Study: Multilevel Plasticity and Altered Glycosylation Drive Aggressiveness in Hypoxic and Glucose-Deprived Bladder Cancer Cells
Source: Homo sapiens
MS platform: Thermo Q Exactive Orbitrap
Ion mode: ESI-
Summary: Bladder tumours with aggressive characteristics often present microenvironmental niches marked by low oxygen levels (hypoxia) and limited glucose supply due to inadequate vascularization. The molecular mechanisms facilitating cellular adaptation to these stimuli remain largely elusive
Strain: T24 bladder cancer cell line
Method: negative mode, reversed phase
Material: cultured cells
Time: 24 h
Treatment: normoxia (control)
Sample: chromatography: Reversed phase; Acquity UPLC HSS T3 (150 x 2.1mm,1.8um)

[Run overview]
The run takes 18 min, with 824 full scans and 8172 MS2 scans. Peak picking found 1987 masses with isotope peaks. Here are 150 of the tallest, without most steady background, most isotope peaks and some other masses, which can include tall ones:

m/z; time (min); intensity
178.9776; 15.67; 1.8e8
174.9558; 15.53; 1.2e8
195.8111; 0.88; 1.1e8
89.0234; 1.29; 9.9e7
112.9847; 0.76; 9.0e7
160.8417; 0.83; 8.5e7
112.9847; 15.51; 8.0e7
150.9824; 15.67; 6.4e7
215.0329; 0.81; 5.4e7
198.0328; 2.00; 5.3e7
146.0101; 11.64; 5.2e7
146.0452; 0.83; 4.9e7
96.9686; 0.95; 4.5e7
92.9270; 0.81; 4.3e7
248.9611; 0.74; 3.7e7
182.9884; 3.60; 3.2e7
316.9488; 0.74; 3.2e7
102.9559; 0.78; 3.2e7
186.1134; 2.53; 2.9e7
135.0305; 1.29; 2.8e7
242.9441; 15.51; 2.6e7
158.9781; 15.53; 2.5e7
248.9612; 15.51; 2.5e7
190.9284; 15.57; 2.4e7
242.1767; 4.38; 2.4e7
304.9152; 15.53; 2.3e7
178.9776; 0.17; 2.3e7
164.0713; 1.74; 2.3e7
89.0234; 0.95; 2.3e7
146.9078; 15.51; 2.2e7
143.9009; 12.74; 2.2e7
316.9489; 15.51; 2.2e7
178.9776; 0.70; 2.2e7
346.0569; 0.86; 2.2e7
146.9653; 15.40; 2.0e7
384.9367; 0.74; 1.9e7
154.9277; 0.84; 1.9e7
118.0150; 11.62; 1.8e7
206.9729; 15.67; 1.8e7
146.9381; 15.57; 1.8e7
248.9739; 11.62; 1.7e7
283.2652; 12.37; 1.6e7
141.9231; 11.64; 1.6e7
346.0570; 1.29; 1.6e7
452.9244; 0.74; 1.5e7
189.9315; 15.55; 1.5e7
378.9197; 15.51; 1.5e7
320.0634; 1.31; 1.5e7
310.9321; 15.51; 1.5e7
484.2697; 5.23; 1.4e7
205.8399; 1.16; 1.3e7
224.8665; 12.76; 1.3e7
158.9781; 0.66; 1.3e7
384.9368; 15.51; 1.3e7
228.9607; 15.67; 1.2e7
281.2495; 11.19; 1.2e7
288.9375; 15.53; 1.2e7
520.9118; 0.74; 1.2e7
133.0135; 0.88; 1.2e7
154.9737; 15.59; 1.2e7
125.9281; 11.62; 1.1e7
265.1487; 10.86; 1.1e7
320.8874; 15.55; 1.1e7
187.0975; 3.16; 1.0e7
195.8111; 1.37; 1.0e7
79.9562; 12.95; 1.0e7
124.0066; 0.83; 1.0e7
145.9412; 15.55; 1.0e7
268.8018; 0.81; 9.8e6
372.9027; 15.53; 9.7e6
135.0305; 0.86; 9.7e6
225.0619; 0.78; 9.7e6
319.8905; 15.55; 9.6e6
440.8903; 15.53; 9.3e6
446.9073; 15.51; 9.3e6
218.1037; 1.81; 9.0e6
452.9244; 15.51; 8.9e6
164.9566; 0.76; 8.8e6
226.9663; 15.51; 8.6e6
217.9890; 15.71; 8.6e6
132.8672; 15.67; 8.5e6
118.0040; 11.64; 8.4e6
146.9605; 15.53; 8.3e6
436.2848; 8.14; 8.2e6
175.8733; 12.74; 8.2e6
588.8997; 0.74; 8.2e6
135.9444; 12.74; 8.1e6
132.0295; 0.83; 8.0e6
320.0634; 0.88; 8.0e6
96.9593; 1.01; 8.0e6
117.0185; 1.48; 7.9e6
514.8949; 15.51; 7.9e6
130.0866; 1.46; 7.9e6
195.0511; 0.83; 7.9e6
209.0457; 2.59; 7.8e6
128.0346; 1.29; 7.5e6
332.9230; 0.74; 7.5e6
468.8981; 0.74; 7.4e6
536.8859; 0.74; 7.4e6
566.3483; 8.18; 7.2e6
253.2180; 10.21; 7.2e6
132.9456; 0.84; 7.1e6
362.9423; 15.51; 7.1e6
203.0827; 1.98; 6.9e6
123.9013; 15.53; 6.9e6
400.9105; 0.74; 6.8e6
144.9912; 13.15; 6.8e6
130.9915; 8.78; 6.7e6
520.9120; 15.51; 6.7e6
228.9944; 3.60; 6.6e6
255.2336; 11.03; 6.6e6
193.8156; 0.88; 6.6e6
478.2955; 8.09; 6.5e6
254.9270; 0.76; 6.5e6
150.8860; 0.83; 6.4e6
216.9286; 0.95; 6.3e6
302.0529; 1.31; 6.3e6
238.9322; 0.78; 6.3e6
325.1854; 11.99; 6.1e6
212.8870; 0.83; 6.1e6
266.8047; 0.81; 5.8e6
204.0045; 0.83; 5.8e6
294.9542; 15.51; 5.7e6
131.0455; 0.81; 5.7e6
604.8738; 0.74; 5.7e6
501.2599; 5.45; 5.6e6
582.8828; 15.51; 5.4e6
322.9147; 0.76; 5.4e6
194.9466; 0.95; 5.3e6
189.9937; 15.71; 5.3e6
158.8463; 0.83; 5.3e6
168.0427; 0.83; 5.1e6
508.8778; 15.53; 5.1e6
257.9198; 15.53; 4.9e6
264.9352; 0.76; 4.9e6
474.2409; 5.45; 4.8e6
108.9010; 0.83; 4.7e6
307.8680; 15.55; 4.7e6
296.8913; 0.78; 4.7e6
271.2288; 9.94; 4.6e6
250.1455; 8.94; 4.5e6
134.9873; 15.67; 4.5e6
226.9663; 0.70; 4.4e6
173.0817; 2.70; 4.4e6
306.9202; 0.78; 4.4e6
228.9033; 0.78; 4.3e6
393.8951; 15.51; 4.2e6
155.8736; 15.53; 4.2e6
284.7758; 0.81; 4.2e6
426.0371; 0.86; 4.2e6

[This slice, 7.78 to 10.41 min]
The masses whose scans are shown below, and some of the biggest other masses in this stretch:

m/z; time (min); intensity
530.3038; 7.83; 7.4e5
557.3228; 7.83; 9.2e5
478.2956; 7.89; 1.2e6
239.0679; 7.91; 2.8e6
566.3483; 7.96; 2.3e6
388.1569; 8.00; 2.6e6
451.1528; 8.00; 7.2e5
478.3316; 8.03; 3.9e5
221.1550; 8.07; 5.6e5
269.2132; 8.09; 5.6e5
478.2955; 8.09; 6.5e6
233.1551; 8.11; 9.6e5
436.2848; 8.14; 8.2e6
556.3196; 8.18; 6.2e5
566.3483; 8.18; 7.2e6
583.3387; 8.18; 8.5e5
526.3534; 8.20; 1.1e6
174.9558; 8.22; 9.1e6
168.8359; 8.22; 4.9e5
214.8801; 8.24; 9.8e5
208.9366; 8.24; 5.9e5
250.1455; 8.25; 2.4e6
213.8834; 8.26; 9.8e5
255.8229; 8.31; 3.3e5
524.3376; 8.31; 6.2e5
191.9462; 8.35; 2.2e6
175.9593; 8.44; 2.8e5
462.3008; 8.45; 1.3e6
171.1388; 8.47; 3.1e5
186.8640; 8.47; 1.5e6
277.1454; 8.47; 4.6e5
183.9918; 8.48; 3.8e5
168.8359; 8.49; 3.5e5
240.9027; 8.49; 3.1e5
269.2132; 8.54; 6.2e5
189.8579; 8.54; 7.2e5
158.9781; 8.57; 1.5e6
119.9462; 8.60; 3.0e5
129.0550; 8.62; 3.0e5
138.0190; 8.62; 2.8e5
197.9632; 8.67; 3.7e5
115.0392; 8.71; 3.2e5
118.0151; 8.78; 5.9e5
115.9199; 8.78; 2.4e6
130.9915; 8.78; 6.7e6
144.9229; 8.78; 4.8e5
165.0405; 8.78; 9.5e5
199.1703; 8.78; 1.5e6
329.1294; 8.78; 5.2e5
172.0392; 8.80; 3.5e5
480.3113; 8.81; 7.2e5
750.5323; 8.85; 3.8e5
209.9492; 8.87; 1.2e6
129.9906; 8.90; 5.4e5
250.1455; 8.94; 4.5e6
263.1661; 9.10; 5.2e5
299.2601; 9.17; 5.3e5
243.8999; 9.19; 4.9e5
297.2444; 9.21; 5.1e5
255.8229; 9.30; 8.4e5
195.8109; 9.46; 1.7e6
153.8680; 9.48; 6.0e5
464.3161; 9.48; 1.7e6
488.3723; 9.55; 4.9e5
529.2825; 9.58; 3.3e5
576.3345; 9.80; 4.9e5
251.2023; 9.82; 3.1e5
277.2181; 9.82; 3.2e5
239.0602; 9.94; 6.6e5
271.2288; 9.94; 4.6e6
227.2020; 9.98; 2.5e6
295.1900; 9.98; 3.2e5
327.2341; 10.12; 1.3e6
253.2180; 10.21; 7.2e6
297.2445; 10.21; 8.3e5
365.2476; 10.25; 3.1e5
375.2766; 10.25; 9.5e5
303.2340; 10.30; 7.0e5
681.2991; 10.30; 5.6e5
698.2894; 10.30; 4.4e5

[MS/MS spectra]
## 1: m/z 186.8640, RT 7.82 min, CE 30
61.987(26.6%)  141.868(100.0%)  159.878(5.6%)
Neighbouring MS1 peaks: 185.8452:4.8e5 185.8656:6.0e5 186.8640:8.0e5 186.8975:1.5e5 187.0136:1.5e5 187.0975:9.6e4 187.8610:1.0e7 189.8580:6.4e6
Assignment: Likely inorganic or metal-containing ion. Estimated probability 0.80.

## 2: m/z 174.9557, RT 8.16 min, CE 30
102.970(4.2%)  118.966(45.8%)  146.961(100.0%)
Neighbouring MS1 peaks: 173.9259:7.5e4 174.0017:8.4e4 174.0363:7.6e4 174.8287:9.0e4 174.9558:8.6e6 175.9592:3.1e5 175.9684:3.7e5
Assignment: Likely inorganic or metal-containing ion. Estimated probability 0.80.

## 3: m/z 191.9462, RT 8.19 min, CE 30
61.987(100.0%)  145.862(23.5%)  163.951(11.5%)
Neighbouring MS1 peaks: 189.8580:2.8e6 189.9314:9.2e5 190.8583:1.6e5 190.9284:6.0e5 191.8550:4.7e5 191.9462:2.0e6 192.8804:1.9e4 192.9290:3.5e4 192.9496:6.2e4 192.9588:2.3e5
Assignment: Likely inorganic or metal-containing ion. Estimated probability 0.80.

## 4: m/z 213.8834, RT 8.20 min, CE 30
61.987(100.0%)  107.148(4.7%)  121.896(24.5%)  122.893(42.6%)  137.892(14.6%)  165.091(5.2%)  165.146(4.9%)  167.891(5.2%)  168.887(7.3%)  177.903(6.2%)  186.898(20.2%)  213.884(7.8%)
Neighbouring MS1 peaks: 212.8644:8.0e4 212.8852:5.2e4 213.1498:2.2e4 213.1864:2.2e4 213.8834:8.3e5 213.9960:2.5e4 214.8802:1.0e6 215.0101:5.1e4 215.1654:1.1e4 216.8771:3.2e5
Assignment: Likely inorganic or metal-containing ion. Estimated probability 0.80.

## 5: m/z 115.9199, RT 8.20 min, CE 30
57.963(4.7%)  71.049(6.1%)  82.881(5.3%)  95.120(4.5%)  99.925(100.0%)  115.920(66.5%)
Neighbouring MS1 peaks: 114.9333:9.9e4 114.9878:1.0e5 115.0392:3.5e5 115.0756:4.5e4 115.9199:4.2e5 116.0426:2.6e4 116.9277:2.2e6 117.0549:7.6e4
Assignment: Likely inorganic or metal-containing ion. Estimated probability 0.65.

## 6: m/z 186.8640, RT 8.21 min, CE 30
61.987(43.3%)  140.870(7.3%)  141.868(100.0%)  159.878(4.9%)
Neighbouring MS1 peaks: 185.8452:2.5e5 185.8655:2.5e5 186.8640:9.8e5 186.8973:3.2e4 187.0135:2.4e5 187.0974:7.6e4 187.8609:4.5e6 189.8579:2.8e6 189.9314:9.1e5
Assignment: Likely inorganic or metal-containing ion. Estimated probability 0.80.

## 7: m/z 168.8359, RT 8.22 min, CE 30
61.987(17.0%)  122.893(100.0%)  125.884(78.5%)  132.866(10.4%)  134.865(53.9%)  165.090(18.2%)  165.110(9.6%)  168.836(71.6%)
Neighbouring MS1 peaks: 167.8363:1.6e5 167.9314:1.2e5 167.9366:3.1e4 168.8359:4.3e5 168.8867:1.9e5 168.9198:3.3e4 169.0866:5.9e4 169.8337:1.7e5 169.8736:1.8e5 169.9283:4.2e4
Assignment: Likely inorganic or metal-containing ion. Estimated probability 0.80.

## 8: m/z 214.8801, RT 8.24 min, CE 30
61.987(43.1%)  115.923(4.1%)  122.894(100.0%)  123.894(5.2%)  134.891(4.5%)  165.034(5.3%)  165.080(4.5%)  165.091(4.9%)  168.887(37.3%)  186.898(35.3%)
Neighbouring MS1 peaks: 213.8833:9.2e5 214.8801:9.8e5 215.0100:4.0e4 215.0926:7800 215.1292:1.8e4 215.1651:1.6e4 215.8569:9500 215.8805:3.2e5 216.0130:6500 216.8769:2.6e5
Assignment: Likely inorganic or metal-containing ion. Estimated probability 0.80.

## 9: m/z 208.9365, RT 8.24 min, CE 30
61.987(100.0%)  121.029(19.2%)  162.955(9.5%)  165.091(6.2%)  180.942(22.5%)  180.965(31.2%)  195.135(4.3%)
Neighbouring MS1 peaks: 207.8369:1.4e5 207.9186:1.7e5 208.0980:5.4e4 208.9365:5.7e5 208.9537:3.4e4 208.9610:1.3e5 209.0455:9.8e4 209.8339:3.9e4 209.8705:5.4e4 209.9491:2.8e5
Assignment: Likely inorganic or metal-containing ion. Estimated probability 0.80.

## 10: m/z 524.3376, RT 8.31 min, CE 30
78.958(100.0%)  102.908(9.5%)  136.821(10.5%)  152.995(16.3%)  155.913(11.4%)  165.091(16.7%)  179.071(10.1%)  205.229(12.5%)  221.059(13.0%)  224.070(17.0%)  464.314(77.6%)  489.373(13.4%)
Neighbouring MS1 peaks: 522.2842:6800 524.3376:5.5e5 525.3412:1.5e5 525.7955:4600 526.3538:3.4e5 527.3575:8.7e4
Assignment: Composition C25H51NO8P-; not identified further. A better scan would help confirm this. Estimated probability 0.96.
Peak formulas, by exact mass: 78.958 = O3P-; 152.995 = C3H6O5P-; 165.091 = C10H13O2-; 464.314 = C23H47NO6P- (loss of C2H4O2)

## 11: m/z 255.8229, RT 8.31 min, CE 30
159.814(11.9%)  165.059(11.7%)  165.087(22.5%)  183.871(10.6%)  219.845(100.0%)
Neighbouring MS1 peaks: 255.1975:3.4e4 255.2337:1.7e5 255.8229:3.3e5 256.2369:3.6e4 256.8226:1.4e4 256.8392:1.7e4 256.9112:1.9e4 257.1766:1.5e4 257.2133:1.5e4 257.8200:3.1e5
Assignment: Likely inorganic or metal-containing ion. Estimated probability 0.65.

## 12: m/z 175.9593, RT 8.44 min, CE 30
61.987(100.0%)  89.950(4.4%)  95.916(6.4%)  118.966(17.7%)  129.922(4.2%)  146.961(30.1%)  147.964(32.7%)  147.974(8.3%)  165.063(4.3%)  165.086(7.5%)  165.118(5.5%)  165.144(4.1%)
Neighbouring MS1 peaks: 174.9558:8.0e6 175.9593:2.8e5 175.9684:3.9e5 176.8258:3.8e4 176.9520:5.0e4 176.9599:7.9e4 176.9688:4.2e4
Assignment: Likely inorganic or metal-containing ion. Estimated probability 0.80. The spectrum may be mixed.

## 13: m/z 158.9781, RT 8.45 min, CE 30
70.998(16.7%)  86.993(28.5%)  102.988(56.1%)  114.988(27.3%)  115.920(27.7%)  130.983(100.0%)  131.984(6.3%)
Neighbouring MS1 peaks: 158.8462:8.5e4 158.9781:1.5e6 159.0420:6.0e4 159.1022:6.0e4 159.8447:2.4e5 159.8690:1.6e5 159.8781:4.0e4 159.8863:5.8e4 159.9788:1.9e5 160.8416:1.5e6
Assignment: Losses from the precursor: CO to 130.983, CO2 to 114.988. No confident formula. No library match.

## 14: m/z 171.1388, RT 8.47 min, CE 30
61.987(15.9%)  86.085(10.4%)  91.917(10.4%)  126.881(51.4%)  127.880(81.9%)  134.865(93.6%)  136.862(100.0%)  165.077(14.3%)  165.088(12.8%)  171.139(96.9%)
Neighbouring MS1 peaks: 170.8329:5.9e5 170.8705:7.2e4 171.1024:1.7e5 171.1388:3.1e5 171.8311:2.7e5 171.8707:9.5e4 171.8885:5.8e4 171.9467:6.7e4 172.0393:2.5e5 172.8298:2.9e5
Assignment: Likely inorganic or metal-containing ion. Estimated probability 0.80. The spectrum may be mixed.

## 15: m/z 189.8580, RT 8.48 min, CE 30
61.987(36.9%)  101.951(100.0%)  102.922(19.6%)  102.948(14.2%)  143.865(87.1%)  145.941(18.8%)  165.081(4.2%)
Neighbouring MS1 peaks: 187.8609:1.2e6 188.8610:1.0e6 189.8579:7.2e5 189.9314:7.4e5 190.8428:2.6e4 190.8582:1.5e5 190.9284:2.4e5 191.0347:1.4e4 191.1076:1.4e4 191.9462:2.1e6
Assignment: Likely inorganic or metal-containing ion. Estimated probability 0.80. The spectrum may be mixed.

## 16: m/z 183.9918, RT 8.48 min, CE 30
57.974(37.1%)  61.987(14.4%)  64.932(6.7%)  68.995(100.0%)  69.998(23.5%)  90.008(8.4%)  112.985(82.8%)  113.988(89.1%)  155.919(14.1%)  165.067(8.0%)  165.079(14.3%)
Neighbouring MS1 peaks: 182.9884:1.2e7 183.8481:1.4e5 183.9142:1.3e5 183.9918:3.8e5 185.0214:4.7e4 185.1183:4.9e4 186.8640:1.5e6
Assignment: Composition C3HF6O2-; not identified further. The selected precursor is its M+1 isotope peak.

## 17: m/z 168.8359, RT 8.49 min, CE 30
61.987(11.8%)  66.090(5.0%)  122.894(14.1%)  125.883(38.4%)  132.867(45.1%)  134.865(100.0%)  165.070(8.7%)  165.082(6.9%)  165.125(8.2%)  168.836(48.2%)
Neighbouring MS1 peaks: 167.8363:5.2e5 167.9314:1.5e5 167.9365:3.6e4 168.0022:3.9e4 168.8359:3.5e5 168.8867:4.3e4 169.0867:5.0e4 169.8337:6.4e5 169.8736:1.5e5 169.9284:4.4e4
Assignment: Likely inorganic or metal-containing ion. Estimated probability 0.80.

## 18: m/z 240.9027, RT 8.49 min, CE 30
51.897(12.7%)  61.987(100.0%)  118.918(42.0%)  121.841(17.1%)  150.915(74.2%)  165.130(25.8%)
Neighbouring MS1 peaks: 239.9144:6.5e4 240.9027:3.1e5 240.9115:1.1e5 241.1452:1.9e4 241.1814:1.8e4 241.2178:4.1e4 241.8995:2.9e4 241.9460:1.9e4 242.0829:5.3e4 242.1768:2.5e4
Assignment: Likely inorganic or metal-containing ion. Estimated probability 0.65.

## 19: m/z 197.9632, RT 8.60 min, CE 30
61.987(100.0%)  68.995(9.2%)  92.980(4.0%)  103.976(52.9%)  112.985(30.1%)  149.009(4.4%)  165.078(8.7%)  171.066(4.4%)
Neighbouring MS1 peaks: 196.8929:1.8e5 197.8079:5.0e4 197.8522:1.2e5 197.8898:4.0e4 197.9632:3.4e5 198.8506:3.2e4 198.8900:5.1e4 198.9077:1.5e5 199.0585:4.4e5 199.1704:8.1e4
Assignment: Likely salt cluster ion: C2NO5F3Na-. Estimated probability 0.97.

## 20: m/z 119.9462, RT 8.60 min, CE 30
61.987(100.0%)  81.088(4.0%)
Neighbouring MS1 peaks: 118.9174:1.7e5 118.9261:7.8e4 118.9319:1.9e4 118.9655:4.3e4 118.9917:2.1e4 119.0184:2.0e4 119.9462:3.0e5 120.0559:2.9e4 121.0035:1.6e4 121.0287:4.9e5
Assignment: Likely inorganic or metal-containing ion. Estimated probability 0.65.

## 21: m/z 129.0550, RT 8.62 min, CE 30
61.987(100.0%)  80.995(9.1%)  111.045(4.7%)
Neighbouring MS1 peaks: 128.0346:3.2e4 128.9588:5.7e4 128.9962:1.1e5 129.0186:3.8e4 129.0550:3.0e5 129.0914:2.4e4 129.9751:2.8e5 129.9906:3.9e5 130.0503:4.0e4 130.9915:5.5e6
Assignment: Best ion formula, uncertain: C6H9O3-. Much of the strong signal is not assigned to this ion.

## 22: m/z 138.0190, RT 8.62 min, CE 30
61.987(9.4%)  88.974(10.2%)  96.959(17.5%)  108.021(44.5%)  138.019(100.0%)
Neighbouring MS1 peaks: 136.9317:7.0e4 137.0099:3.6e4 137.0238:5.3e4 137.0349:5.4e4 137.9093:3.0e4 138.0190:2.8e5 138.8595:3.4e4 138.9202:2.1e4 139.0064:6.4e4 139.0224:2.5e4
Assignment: Best ion formula, uncertain: C6H4NO3-.

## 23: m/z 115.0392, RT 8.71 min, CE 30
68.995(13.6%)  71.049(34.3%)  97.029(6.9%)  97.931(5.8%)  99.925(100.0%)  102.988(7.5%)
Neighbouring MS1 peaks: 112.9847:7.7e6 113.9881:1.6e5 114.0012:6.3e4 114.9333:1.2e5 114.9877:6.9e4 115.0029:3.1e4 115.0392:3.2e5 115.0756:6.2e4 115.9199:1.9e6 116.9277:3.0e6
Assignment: Composition C5H7O3-; not identified further. Much of the strong signal is not assigned to this ion.

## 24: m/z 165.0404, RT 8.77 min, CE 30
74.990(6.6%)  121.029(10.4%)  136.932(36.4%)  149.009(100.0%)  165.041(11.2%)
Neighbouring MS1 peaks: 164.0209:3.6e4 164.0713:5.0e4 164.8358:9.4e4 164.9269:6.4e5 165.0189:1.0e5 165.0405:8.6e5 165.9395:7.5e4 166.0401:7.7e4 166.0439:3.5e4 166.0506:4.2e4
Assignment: Tentatively Xylonic acid, O=C(O)C(O)C(O)C(O)CO (C5H10O6, [M-H]-). The call may need more than this one scan. Estimated probability 0.53. The spectrum may be mixed.
Peak formulas, by exact mass: 149.009 = C4H5O6- (loss of CH4); 165.041 = C5H9O6- precursor
Possible structures for C5H10O6 [M-H]- (probability): Xylonic acid, O=C(O)C(O)C(O)C(O)CO (0.53); not listed (0.47)

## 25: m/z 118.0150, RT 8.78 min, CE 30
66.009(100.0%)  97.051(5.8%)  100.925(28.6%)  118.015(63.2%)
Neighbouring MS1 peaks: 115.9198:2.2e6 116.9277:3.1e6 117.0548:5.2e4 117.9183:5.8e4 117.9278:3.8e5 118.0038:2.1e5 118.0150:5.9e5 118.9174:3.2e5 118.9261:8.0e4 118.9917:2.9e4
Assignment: Best ion formula, uncertain: C3H4NO4-. A better scan would help confirm this. The spectrum may be mixed.

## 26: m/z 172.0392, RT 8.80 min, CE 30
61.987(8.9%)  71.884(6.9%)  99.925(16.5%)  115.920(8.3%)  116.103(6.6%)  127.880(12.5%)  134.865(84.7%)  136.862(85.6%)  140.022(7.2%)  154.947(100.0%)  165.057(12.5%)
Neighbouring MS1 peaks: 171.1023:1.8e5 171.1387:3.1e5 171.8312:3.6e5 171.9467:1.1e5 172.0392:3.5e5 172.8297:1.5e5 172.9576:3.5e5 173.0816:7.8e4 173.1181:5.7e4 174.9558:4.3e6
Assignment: Likely inorganic or metal-containing ion. Estimated probability 0.80. The spectrum may be mixed.

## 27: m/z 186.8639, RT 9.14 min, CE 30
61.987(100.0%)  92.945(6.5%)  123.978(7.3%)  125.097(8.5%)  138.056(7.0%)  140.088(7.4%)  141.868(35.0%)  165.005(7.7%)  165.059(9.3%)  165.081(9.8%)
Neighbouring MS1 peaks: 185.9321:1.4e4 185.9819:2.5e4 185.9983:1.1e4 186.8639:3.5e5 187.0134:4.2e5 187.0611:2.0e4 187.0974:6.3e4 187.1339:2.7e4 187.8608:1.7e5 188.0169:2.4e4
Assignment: Likely inorganic or metal-containing ion. Estimated probability 0.80. The spectrum may be mixed.

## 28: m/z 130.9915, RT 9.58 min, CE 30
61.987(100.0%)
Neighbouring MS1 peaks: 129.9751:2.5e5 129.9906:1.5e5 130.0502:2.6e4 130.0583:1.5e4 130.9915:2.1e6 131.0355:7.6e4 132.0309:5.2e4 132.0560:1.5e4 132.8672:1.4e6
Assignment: Likely inorganic or metal-containing ion. A better scan would help confirm this. Estimated probability 0.74.

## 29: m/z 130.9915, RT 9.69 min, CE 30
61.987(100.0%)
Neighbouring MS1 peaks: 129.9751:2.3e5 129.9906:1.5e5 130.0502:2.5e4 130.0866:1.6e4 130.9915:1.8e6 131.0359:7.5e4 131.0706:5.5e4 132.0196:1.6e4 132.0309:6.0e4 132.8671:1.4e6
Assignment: Likely inorganic or metal-containing ion. A better scan would help confirm this. Estimated probability 0.72.

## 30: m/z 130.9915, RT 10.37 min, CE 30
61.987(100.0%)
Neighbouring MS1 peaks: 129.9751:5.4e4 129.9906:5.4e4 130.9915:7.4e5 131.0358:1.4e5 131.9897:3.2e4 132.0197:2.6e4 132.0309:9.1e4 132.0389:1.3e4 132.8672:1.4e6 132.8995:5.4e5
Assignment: Likely inorganic or metal-containing ion. A better scan would help confirm this. Estimated probability 0.74.

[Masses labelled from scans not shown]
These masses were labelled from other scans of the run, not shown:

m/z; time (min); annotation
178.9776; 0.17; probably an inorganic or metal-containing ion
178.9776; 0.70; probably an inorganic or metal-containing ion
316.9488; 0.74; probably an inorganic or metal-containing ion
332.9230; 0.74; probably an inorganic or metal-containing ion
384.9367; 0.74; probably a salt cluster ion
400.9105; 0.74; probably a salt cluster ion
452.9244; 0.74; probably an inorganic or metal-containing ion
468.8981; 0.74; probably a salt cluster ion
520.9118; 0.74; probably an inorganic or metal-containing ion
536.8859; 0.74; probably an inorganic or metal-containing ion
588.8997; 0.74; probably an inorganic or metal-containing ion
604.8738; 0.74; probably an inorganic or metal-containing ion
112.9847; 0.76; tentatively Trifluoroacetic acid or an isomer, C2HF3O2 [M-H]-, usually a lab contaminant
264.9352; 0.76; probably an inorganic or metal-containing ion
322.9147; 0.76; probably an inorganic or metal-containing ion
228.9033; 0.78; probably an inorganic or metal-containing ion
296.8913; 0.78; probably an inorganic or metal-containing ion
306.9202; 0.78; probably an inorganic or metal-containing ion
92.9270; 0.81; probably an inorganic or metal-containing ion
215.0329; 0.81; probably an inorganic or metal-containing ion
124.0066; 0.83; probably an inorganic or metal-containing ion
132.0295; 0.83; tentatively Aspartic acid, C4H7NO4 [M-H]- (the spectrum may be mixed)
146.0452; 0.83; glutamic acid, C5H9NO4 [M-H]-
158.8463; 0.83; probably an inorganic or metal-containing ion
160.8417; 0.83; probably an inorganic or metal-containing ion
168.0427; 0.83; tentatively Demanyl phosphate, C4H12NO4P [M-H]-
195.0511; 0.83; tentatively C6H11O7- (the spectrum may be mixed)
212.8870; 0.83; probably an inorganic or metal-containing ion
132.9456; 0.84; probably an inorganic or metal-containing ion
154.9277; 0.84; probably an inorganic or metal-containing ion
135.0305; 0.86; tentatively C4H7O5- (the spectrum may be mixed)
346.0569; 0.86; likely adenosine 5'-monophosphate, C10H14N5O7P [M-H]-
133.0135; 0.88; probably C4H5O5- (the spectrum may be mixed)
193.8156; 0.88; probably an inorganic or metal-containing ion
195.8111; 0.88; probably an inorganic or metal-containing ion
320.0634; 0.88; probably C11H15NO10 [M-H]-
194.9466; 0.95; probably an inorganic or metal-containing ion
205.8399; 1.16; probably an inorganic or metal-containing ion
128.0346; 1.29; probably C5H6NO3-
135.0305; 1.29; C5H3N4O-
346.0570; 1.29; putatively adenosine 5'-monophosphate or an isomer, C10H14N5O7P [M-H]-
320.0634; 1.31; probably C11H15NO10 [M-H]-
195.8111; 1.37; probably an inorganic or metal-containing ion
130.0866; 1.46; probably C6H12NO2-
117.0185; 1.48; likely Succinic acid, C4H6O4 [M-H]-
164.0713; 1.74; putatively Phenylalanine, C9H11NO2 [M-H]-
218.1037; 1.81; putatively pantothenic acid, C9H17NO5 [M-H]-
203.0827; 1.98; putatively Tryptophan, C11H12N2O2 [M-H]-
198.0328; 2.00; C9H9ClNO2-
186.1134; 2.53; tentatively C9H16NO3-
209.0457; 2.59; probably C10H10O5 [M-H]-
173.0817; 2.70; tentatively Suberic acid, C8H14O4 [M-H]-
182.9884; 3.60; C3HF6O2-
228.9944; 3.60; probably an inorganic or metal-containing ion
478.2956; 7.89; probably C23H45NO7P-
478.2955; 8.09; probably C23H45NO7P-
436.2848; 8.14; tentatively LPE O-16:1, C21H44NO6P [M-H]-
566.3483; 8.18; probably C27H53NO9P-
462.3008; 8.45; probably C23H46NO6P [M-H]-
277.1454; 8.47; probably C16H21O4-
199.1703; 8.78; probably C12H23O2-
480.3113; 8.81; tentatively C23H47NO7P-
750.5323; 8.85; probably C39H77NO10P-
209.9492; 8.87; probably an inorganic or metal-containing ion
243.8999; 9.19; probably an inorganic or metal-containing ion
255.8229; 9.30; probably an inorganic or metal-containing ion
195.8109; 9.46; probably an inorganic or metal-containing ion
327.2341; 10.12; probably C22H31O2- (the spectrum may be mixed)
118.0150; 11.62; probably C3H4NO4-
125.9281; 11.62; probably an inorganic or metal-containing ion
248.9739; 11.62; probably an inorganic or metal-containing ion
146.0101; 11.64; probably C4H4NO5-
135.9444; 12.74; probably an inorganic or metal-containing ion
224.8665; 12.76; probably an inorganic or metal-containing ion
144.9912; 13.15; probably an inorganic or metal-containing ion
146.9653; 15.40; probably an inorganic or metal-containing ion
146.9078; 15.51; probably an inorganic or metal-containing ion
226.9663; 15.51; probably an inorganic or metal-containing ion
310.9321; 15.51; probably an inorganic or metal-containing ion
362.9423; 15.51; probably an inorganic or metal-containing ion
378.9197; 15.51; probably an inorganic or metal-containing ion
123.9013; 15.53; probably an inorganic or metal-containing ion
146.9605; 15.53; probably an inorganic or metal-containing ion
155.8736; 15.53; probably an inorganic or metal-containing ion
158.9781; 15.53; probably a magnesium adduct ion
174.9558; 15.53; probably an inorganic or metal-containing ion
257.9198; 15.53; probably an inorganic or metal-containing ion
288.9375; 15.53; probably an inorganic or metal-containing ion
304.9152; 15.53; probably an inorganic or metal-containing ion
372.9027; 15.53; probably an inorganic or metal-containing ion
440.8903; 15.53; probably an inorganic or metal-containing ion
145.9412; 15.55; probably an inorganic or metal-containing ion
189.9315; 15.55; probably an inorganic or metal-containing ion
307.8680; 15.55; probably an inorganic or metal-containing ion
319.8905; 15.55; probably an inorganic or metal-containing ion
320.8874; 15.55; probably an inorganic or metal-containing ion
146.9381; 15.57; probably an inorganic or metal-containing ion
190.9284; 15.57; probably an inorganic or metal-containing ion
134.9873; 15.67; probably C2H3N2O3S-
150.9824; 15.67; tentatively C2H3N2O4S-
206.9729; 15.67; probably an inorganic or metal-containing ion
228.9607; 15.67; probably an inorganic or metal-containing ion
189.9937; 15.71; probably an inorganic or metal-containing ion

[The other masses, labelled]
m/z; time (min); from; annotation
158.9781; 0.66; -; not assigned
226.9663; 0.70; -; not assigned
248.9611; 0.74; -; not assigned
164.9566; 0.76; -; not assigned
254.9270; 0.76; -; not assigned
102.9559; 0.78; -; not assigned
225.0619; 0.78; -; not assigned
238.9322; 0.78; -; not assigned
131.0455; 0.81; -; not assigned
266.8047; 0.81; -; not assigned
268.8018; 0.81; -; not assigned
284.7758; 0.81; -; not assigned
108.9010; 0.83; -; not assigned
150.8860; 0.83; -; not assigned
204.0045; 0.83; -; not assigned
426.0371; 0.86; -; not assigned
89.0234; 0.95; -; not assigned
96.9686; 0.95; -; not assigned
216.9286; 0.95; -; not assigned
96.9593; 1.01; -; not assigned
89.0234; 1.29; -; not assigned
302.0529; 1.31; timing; probably [M-H-H2O]- of the molecule that gives 320.0634 (C11H15NO10)
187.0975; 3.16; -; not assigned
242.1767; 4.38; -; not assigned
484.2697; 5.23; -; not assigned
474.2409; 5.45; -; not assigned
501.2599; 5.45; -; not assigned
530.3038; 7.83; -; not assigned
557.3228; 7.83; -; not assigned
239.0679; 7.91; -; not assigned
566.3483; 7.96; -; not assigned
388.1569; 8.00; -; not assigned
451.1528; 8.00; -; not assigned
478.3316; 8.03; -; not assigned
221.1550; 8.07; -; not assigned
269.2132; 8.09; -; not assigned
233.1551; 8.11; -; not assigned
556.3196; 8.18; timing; probably [M+Cl]- of the molecule that gives 566.3483 (C26H52NO7P)
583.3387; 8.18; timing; probably [M+NO3]- of the molecule that gives 566.3483 (C26H52NO7P)
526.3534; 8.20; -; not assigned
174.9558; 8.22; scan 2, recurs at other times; probably an inorganic or metal-containing ion (perhaps background, or a peak's tail)
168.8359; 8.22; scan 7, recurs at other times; probably an inorganic or metal-containing ion (perhaps background, or a peak's tail)
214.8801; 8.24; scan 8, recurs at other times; probably an inorganic or metal-containing ion (perhaps background, or a peak's tail)
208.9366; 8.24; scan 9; probably an inorganic or metal-containing ion
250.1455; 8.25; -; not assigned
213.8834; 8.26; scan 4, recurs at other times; probably an inorganic or metal-containing ion (perhaps background, or a peak's tail)
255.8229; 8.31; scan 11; probably an inorganic or metal-containing ion
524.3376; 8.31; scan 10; probably C25H51NO8P-
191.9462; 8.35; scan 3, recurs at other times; probably an inorganic or metal-containing ion (perhaps background, or a peak's tail)
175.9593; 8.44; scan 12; probably an inorganic or metal-containing ion
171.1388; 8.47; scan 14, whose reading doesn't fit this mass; not assigned
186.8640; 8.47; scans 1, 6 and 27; probably an inorganic or metal-containing ion
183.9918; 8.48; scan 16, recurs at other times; perhaps an isotope peak of C3HF6O2- (perhaps background, or a peak's tail)
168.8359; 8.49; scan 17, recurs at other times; probably an inorganic or metal-containing ion (perhaps background, or a peak's tail)
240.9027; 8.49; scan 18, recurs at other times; probably an inorganic or metal-containing ion (perhaps background, or a peak's tail)
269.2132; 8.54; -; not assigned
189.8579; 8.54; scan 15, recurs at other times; probably an inorganic or metal-containing ion (perhaps background, or a peak's tail)
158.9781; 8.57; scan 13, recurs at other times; not assigned (perhaps background, or a peak's tail)
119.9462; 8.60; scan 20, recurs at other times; probably an inorganic or metal-containing ion (perhaps background, or a peak's tail)
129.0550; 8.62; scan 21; tentatively C6H9O3- (the spectrum may be mixed)
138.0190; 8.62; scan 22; tentatively C6H4NO3-
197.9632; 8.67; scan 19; probably a salt cluster ion
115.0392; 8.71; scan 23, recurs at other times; probably C5H7O3- (the spectrum may be mixed) (perhaps background, or a peak's tail)
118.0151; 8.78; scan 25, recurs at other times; tentatively C3H4NO4- (the spectrum may be mixed) (perhaps background, or a peak's tail)
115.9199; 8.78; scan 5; probably an inorganic or metal-containing ion
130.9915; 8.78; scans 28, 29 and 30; probably an inorganic or metal-containing ion
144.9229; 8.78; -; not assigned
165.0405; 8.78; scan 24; tentatively Xylonic acid, C5H10O6 [M-H]- (the spectrum may be mixed)
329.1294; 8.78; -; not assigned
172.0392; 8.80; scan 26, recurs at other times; probably an inorganic or metal-containing ion (perhaps background, or a peak's tail)
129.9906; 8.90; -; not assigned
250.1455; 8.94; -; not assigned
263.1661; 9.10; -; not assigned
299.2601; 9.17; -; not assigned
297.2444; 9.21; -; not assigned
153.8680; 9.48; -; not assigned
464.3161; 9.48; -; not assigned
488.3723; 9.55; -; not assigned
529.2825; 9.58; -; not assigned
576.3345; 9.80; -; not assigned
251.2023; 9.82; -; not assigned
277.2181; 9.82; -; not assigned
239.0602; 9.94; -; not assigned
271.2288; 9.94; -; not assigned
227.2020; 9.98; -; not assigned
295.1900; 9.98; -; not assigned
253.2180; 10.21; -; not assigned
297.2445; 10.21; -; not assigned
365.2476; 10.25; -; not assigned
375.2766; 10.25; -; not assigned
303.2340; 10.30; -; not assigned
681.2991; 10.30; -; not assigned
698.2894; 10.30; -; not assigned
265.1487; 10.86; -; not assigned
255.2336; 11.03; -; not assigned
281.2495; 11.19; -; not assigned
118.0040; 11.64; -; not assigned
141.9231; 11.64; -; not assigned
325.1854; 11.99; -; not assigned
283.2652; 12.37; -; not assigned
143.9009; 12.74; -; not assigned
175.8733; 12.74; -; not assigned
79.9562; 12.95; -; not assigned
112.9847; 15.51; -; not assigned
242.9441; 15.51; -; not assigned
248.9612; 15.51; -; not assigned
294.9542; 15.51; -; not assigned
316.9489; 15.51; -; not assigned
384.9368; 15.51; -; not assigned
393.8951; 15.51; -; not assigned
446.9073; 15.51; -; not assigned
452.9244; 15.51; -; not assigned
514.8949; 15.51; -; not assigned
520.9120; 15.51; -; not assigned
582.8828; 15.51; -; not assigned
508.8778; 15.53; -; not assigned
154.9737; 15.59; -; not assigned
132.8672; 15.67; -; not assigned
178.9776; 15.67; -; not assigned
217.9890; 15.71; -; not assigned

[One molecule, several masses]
- At 1.31 min, 2 masses probably come from one molecule, C11H15NO10: 320.0634 [M-H]- and 302.0529 [M-H-H2O]-.
- At 8.18 min, 3 masses probably come from one molecule, C26H52NO7P: 566.3483 [M+HCOO]-, 556.3196 [M+Cl]- and 583.3387 [M+NO3]-.